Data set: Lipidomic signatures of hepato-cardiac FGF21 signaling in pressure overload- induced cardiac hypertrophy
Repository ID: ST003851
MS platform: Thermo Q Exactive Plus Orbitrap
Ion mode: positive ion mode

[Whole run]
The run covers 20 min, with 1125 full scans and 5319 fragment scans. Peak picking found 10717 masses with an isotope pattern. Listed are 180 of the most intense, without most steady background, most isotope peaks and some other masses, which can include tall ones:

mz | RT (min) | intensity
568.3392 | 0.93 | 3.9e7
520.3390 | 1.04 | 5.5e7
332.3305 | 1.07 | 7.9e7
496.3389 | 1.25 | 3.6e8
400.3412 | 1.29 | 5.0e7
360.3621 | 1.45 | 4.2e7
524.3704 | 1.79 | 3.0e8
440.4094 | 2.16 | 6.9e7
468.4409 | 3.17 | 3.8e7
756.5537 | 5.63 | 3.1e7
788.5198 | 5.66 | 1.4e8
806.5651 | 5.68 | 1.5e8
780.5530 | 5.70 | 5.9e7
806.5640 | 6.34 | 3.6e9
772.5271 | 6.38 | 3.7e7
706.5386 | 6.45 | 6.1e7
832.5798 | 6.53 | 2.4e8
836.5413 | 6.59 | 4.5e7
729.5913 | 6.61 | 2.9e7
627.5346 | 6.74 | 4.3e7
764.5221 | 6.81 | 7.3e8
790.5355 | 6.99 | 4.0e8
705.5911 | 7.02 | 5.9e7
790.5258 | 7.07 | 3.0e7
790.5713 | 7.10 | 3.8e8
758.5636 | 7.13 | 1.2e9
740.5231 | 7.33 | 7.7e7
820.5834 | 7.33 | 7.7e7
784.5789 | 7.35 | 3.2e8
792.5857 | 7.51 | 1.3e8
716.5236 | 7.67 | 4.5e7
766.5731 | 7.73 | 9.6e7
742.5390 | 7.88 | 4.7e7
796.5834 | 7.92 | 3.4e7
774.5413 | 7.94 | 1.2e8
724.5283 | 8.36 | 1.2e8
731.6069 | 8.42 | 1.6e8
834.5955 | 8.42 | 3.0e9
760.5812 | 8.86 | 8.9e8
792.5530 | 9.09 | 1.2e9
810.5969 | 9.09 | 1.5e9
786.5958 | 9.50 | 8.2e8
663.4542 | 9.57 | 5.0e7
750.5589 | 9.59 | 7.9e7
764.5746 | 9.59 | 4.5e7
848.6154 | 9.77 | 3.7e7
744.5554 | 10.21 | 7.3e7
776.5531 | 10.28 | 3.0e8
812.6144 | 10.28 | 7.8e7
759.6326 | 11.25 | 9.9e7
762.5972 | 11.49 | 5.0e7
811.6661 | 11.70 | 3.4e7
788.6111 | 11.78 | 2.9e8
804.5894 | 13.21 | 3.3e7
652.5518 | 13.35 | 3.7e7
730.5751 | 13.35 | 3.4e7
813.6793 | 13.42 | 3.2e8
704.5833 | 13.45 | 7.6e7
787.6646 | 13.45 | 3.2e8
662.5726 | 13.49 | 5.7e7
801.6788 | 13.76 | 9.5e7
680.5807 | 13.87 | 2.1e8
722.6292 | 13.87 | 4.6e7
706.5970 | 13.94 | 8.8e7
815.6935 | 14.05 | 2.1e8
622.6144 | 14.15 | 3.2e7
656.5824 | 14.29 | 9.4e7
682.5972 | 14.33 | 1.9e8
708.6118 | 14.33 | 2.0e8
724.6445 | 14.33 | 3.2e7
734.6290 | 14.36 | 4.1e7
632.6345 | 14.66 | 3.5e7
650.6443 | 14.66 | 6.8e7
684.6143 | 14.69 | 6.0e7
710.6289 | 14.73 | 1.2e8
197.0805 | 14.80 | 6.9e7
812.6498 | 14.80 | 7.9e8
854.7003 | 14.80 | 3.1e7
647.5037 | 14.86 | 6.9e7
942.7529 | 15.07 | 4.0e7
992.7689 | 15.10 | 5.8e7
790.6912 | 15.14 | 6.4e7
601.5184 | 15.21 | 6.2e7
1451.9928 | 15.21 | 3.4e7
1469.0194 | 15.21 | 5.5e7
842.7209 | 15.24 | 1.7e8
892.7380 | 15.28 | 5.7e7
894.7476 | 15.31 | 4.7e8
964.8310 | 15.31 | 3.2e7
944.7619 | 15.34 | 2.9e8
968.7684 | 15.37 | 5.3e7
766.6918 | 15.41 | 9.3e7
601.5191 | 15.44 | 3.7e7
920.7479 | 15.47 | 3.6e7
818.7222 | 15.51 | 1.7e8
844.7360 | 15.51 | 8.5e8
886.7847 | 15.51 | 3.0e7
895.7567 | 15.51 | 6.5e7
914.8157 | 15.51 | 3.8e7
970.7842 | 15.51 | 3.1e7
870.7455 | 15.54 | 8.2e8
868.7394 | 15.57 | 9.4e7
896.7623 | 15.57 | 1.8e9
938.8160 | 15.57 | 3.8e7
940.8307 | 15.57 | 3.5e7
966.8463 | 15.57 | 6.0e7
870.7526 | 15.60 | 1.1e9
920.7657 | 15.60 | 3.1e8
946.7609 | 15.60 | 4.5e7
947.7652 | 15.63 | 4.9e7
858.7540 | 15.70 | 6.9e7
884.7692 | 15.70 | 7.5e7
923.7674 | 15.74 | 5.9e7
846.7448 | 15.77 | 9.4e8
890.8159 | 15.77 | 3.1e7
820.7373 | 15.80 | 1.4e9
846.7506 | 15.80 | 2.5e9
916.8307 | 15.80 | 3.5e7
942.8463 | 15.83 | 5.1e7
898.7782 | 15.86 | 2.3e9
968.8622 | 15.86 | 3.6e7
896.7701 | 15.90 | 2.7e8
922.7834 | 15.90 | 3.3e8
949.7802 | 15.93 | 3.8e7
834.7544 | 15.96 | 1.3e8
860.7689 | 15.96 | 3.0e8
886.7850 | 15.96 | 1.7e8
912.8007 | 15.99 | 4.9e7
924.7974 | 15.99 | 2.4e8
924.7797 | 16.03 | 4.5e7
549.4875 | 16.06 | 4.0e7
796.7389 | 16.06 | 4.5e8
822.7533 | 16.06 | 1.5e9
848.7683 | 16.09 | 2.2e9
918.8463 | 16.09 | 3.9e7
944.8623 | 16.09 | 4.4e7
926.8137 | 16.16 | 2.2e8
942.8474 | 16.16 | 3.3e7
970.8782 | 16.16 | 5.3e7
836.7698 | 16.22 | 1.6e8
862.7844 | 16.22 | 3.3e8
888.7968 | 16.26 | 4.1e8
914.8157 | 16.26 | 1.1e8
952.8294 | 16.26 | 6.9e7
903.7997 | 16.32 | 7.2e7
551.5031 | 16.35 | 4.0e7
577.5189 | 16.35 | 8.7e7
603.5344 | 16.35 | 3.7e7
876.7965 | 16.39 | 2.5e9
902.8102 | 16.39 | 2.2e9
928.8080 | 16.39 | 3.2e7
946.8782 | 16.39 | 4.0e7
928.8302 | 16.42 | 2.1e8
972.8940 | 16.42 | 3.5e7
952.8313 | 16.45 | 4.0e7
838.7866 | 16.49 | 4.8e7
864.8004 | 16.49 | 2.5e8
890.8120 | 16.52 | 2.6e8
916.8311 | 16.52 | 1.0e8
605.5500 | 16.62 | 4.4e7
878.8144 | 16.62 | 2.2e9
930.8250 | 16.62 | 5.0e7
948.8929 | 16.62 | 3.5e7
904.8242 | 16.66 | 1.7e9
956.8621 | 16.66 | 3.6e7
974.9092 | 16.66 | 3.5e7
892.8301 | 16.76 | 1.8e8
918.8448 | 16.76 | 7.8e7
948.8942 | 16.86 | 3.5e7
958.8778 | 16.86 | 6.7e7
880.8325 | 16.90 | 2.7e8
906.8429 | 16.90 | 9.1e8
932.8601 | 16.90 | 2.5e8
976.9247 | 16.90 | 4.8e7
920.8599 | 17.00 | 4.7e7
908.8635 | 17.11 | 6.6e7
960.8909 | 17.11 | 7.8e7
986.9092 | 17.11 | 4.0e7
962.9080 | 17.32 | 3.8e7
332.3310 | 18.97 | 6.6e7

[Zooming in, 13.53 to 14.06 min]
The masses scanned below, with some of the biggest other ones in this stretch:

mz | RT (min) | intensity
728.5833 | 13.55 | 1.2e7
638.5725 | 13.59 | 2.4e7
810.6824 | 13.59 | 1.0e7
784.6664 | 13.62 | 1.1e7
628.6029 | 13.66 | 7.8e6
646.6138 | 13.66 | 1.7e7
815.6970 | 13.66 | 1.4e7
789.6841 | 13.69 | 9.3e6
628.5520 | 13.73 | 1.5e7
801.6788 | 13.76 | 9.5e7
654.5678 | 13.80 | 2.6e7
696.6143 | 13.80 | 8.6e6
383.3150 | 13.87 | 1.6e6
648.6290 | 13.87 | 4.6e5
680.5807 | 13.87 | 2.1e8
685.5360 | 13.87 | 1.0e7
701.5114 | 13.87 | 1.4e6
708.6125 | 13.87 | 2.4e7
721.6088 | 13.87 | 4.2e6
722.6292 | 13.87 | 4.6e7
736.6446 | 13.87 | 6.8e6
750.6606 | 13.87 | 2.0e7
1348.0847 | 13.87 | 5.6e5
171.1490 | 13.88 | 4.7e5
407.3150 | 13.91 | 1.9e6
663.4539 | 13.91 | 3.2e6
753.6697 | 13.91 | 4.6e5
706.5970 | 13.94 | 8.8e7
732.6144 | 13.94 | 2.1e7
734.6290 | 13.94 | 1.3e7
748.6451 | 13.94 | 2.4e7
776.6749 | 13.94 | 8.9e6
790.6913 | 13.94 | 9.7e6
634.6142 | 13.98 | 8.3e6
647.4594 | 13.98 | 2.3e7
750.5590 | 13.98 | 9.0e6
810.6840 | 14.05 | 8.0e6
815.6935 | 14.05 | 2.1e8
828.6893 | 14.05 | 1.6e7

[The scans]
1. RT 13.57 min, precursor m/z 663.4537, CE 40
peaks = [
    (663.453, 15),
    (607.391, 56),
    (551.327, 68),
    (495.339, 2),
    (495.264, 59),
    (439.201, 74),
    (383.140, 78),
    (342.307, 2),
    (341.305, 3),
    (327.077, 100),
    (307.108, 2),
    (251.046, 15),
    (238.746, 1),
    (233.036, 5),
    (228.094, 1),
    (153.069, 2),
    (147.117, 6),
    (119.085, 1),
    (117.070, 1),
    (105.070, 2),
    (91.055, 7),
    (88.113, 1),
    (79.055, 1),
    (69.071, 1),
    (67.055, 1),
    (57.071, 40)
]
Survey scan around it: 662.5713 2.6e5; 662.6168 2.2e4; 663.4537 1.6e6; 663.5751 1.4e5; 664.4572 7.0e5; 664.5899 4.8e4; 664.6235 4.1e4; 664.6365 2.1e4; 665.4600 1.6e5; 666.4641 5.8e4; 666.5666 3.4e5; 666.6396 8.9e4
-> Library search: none. No confident formula. Losses from the precursor: C4H8 to 607.391. By mass alone: 147.117 C11H15+, 91.055 C7H7+, 57.071 C4H9+.

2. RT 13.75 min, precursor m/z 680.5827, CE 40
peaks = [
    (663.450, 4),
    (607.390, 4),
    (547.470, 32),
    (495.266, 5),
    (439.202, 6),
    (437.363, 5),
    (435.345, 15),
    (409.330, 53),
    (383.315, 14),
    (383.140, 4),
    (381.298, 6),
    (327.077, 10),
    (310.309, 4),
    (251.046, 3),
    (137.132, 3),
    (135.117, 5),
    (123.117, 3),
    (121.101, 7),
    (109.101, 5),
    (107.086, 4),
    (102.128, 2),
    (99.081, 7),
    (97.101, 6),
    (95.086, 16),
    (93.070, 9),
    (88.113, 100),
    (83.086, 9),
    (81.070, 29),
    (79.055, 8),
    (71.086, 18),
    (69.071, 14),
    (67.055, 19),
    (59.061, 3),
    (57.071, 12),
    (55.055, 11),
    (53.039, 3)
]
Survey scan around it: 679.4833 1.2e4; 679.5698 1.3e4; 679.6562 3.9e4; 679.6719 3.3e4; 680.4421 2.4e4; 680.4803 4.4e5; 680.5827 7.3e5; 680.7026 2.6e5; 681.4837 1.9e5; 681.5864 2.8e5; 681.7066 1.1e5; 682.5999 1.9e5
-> Composition C41H78NO6+; not identified further. Likely class: Glycerolipids. This scan alone may not settle the call. The spectrum may be mixed.
Assigned peaks:
  547.470 C35H63O4+
  437.363 C27H49O4+
  409.330 C25H45O4+
  383.315 C23H43O4+
  135.117 C10H15+
  121.101 C9H13+
  109.101 C8H13+
  107.086 C8H11+
  99.081 C6H11O+
  97.101 C7H13+
  95.086 C7H11+
  93.070 C7H9+
  83.086 C6H11+
  81.070 C6H9+
  79.055 C6H7+
  71.086 C5H11+
  69.071 C5H9+
  67.055 C5H7+
  57.071 C4H9+
  55.055 C4H7+

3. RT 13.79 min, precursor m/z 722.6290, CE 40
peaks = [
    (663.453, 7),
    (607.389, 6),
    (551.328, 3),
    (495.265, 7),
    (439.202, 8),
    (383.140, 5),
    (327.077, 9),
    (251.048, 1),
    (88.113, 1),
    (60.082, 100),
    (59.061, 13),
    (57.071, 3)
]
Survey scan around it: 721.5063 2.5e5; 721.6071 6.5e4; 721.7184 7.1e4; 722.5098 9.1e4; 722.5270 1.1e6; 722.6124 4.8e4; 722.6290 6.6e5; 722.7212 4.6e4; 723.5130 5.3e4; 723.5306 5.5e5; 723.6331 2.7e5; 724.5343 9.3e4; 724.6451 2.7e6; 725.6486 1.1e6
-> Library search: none. No confident formula. By mass alone: 60.082 C3H10N+, 59.061 C2H7N2+. The spectrum may be mixed.

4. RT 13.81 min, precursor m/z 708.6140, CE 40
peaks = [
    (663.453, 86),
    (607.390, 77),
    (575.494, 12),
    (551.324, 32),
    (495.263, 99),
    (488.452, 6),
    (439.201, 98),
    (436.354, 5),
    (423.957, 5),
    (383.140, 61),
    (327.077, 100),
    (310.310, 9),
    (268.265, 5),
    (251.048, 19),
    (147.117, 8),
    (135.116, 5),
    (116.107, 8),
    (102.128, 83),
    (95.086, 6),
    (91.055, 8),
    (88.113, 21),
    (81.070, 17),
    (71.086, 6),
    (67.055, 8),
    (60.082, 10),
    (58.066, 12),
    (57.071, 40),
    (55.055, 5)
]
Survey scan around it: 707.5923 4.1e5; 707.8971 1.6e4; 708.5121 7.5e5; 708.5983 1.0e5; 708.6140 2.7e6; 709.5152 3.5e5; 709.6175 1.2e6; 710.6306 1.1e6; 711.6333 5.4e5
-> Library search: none. No confident formula. By mass alone: 147.117 C11H15+, 102.128 C6H16N+, 95.086 C7H11+, 91.055 C7H7+, 88.113 C5H14N+, 81.070 C6H9+, 71.086 C5H11+, 67.055 C5H7+, 60.082 C3H10N+, 58.066 C3H8N+, 57.071 C4H9+.

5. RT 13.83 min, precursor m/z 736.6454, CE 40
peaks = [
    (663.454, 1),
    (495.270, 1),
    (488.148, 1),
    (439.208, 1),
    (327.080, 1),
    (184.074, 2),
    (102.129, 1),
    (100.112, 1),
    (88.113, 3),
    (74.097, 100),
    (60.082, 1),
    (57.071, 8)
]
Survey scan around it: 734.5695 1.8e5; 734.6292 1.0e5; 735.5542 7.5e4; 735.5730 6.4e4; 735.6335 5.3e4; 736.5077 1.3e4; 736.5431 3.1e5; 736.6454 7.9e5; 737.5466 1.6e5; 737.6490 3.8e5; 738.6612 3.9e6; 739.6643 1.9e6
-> Tentative composition C45H86NO6+.
Assigned peaks:
  74.097 C4H12N+
  57.071 C4H9+

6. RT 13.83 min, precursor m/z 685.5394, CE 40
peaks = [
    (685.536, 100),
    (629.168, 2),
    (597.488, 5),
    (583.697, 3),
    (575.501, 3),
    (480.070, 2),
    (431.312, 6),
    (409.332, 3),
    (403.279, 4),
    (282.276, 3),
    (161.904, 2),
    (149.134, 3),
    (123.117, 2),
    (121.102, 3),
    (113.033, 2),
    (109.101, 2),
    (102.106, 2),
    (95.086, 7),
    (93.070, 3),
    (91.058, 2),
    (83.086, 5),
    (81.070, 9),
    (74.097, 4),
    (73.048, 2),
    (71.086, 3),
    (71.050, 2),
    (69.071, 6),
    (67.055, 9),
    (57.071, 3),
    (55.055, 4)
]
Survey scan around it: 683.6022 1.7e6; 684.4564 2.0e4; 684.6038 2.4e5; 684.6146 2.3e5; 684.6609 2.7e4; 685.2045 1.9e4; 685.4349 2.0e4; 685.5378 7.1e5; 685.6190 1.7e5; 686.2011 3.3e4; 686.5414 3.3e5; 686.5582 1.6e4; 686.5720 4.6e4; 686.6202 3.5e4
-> Elutes with scan 2, and together they fit one molecule, C41H74O6, as [M+NH4]+ there and [M+Na]+ here. Going by this scan only: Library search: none. No confident formula. By mass alone: 149.134 C11H17+, 123.117 C9H15+, 121.102 C9H13+, 109.101 C8H13+, 95.086 C7H11+, 93.070 C7H9+, 83.086 C6H11+, 81.070 C6H9+, 74.097 C4H12N+, 71.086 C5H11+, 71.050 C4H7O+, 69.071 C5H9+, 67.055 C5H7+, 57.071 C4H9+, 55.055 C4H7+.

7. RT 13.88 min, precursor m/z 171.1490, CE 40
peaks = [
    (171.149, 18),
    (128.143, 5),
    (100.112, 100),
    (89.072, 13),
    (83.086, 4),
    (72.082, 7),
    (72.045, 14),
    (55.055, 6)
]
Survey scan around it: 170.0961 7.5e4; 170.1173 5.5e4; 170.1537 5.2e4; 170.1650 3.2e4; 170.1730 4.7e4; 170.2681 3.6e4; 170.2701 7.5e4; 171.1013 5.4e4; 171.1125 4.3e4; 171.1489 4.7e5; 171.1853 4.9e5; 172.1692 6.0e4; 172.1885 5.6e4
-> Ion C9H19N2O+, likely [M+H]+ of C9H18N2O; structure open. The spectrum may be mixed.
Assigned peaks:
  171.149 C9H19N2O+ precursor
  128.143 C8H18N+ (HNCO lost)
  100.112 C6H14N+ (C3H5NO lost)
  89.072 C3H9N2O+ (C6H10 lost)
  72.082 C4H10N+ (C5H9NO lost)
  72.045 C3H6NO+ (C6H13N lost)
  55.055 C4H7+

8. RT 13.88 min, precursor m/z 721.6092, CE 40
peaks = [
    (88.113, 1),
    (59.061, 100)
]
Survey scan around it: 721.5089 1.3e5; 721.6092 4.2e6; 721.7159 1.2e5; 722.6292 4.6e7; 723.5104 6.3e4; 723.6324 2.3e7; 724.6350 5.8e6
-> Tentative composition C43H81N2O6+. This ion alone may not settle the call.
Assigned peaks:
  59.061 C2H7N2+

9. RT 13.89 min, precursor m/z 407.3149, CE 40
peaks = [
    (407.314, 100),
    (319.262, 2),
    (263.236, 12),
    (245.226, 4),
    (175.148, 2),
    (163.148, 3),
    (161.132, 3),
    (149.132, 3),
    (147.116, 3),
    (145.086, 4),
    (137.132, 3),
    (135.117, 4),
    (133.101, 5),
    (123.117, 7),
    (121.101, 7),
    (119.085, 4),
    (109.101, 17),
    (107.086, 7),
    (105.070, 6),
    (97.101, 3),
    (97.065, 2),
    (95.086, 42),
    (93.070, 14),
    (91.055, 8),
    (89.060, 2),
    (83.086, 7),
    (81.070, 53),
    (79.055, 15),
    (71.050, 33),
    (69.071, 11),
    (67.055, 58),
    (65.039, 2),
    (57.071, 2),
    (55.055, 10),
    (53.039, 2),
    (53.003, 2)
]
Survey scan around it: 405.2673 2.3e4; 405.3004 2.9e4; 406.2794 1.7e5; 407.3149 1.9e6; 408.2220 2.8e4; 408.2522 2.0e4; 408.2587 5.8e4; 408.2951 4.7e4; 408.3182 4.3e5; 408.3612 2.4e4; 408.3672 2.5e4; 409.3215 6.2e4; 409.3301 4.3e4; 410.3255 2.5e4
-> Composition C25H43O4+; not identified further.
Assigned peaks:
  407.314 C25H43O4+ precursor
  263.236 C18H31O+
  245.226 C18H29+
  175.148 C13H19+
  163.148 C12H19+
  161.132 C12H17+
  149.132 C11H17+
  145.086 C7H13O3+
  137.132 C10H17+
  135.117 C10H15+
  133.101 C10H13+
  123.117 C9H15+
  121.101 C9H13+
  119.085 C9H11+
  109.101 C8H13+
  107.086 C8H11+
  105.070 C8H9+
  97.101 C7H13+
  97.065 C6H9O+
  95.086 C7H11+
  93.070 C7H9+
  91.055 C7H7+
  83.086 C6H11+
  81.070 C6H9+
  79.055 C6H7+
  71.050 C4H7O+
  69.071 C5H9+
  67.055 C5H7+
  55.055 C4H7+

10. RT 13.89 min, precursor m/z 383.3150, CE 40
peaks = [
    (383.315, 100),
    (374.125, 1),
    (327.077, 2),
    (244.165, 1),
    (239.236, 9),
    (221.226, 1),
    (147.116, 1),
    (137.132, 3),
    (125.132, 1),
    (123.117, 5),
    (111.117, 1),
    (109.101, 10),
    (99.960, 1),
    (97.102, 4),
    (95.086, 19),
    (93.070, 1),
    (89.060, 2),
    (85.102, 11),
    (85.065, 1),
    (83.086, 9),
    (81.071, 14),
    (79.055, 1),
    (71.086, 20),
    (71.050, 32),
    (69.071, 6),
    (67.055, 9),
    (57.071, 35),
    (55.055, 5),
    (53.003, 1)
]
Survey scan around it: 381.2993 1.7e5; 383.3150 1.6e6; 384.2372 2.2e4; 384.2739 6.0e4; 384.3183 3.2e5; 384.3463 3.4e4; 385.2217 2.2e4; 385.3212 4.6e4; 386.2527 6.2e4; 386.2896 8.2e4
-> Composition C23H43O4+; not identified further.
Assigned peaks:
  383.315 C23H43O4+ precursor
  239.236 C16H31O+
  221.226 C16H29+
  137.132 C10H17+
  123.117 C9H15+
  109.101 C8H13+
  97.102 C7H13+
  95.086 C7H11+
  85.102 C6H13+
  83.086 C6H11+
  81.071 C6H9+
  71.086 C5H11+
  71.050 C4H7O+
  69.071 C5H9+
  67.055 C5H7+
  57.071 C4H9+
  55.055 C4H7+

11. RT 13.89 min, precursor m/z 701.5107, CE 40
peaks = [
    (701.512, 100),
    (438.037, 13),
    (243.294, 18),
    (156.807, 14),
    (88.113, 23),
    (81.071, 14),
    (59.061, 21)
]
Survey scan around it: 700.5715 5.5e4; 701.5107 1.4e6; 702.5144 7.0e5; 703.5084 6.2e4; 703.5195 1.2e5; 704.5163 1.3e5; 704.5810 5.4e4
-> Appears at about the same time as scan 2, and the two masses fit one molecule, C41H74O6, as [M+NH4]+ there and [M+K]+ here. So this ion is probably C41H74KO6+.

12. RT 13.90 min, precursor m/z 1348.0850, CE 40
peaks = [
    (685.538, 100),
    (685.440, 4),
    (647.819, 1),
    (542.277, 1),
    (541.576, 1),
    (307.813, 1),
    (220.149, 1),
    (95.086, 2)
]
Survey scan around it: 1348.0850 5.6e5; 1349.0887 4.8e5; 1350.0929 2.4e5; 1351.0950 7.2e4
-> Comes out with scan 2, and together they fit one molecule, C41H74O6, as [M+NH4]+ there and [2M+Na]+ here. That would make the ion C82H148NaO12+.

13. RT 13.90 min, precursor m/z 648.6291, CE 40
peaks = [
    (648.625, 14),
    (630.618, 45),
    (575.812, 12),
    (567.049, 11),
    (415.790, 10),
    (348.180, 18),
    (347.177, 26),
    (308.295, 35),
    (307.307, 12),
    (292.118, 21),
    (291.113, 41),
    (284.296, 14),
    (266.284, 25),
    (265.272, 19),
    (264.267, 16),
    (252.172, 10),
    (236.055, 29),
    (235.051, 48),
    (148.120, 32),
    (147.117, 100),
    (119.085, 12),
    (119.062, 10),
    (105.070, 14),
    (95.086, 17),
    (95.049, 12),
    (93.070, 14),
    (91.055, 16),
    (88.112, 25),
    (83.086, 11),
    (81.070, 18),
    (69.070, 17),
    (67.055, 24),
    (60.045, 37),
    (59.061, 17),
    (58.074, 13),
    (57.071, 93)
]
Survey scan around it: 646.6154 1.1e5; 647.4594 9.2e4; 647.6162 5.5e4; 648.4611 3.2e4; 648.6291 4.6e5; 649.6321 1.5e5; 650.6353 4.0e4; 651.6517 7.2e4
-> A weak lead: Cer 42:1;O3, C42H83NO4, [M+H-H2O]+.
Assigned peaks:
  648.625 C42H82NO3+ precursor
  630.618 C42H80NO2+ (H2O lost)
  308.295 C20H38NO+
  284.296 C18H38NO+
  266.284 C18H36N+
  252.172 C15H24O3+•
  147.117 C11H15+
  119.085 C9H11+
  105.070 C8H9+
  95.086 C7H11+
  95.049 C6H7O+
  93.070 C7H9+
  91.055 C7H7+
  88.112 C5H14N+
  83.086 C6H11+
  81.070 C6H9+
  69.070 C5H9+
  67.055 C5H7+
  60.045 C2H6NO+
  57.071 C4H9+

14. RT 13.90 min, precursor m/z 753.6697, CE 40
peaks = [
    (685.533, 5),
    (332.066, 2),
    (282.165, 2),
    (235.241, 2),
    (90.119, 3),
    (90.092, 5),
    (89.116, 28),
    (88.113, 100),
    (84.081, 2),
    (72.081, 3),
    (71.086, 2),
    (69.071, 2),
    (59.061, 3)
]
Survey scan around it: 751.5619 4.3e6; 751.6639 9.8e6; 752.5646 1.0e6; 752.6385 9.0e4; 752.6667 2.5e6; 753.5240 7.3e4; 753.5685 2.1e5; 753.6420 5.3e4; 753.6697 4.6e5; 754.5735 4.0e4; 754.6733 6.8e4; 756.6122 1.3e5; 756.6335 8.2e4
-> Tentative composition C45H89N2O6+. This ion alone may not settle the call.
Assigned peaks:
  90.092 C4H12NO+
  88.113 C5H14N+

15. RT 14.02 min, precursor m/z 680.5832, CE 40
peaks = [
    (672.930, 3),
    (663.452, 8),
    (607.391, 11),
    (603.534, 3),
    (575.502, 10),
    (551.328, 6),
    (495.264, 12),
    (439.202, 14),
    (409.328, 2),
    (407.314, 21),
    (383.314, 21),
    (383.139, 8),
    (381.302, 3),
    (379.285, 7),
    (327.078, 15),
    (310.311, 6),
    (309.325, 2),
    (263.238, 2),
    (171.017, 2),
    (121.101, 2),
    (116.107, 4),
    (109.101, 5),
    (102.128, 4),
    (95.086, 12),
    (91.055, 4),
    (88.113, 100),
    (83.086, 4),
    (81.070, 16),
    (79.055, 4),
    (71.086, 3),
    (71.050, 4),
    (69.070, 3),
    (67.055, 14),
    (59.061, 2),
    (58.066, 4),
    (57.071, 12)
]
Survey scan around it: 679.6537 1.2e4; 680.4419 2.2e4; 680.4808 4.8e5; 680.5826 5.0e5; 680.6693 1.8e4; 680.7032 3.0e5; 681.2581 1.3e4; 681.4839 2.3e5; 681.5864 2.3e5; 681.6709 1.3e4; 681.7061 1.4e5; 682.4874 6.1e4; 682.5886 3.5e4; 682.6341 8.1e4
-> Tentative composition C41H78NO6+. The spectrum may be mixed.
Assigned peaks:
  575.502 C37H67O4+
  379.285 C23H39O4+
  310.311 C20H40NO+
  109.101 C8H13+
  95.086 C7H11+
  83.086 C6H11+
  81.070 C6H9+
  79.055 C6H7+
  71.050 C4H7O+
  67.055 C5H7+
  57.071 C4H9+

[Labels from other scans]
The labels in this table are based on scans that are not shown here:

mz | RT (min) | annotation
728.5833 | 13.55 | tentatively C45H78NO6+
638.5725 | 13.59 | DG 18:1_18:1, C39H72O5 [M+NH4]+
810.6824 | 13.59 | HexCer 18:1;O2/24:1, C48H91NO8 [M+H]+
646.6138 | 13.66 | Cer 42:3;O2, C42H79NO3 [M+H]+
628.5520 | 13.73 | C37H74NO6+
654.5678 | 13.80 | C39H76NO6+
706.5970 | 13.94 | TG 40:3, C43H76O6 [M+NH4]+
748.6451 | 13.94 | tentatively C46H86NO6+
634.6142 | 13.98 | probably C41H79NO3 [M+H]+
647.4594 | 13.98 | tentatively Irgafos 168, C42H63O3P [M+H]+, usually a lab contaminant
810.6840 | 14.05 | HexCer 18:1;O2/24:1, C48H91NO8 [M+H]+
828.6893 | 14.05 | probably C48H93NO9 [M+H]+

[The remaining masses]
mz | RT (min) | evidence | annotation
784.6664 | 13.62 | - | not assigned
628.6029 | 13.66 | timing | probably [M+H-H2O]+ of the molecule that gives 646.6138 (Cer 42:3;O2)
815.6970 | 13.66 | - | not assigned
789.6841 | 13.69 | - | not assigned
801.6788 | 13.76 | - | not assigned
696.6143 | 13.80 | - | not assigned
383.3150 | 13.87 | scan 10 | C23H43O4+
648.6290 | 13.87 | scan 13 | tentatively Cer 42:1;O3, C42H83NO4 [M+H-H2O]+
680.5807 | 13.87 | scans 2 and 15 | probably C41H78NO6+ (the spectrum may be mixed), which with 685.5360, 701.5114 and 1348.0847 fits [M+NH4]+ of C41H74O6
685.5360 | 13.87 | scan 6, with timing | probably [M+Na]+ of the molecule that gives 680.5807 (C41H74O6)
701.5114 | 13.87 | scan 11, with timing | probably [M+K]+ of the molecule that gives 680.5807 (C41H74O6)
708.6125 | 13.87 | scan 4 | not assigned
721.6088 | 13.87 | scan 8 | tentatively C43H81N2O6+
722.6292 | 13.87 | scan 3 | not assigned
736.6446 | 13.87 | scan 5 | tentatively C45H86NO6+
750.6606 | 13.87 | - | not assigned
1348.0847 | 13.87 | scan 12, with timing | probably [2M+Na]+ of the molecule that gives 680.5807 (C41H74O6)
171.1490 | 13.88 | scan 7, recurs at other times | probably C9H18N2O [M+H]+ (the spectrum may be mixed) (perhaps background, or a peak's tail)
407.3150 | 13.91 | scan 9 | C25H43O4+
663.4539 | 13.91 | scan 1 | not assigned
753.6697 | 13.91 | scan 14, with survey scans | probably an isotope peak of 750.6606, and not the ion that its scan alone suggests
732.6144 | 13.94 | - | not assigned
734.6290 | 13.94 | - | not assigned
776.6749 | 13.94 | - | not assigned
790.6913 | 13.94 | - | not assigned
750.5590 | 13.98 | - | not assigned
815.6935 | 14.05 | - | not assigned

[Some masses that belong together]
- At 13.66 min, 2 masses probably come from one molecule, Cer 42:3;O2 (C42H79NO3): 646.6138 [M+H]+ and 628.6029 [M+H-H2O]+.
- At 13.87 min, 4 masses probably come from one molecule, C41H74O6: 680.5807 [M+NH4]+, 685.5360 [M+Na]+, 701.5114 [M+K]+ and 1348.0847 [2M+Na]+.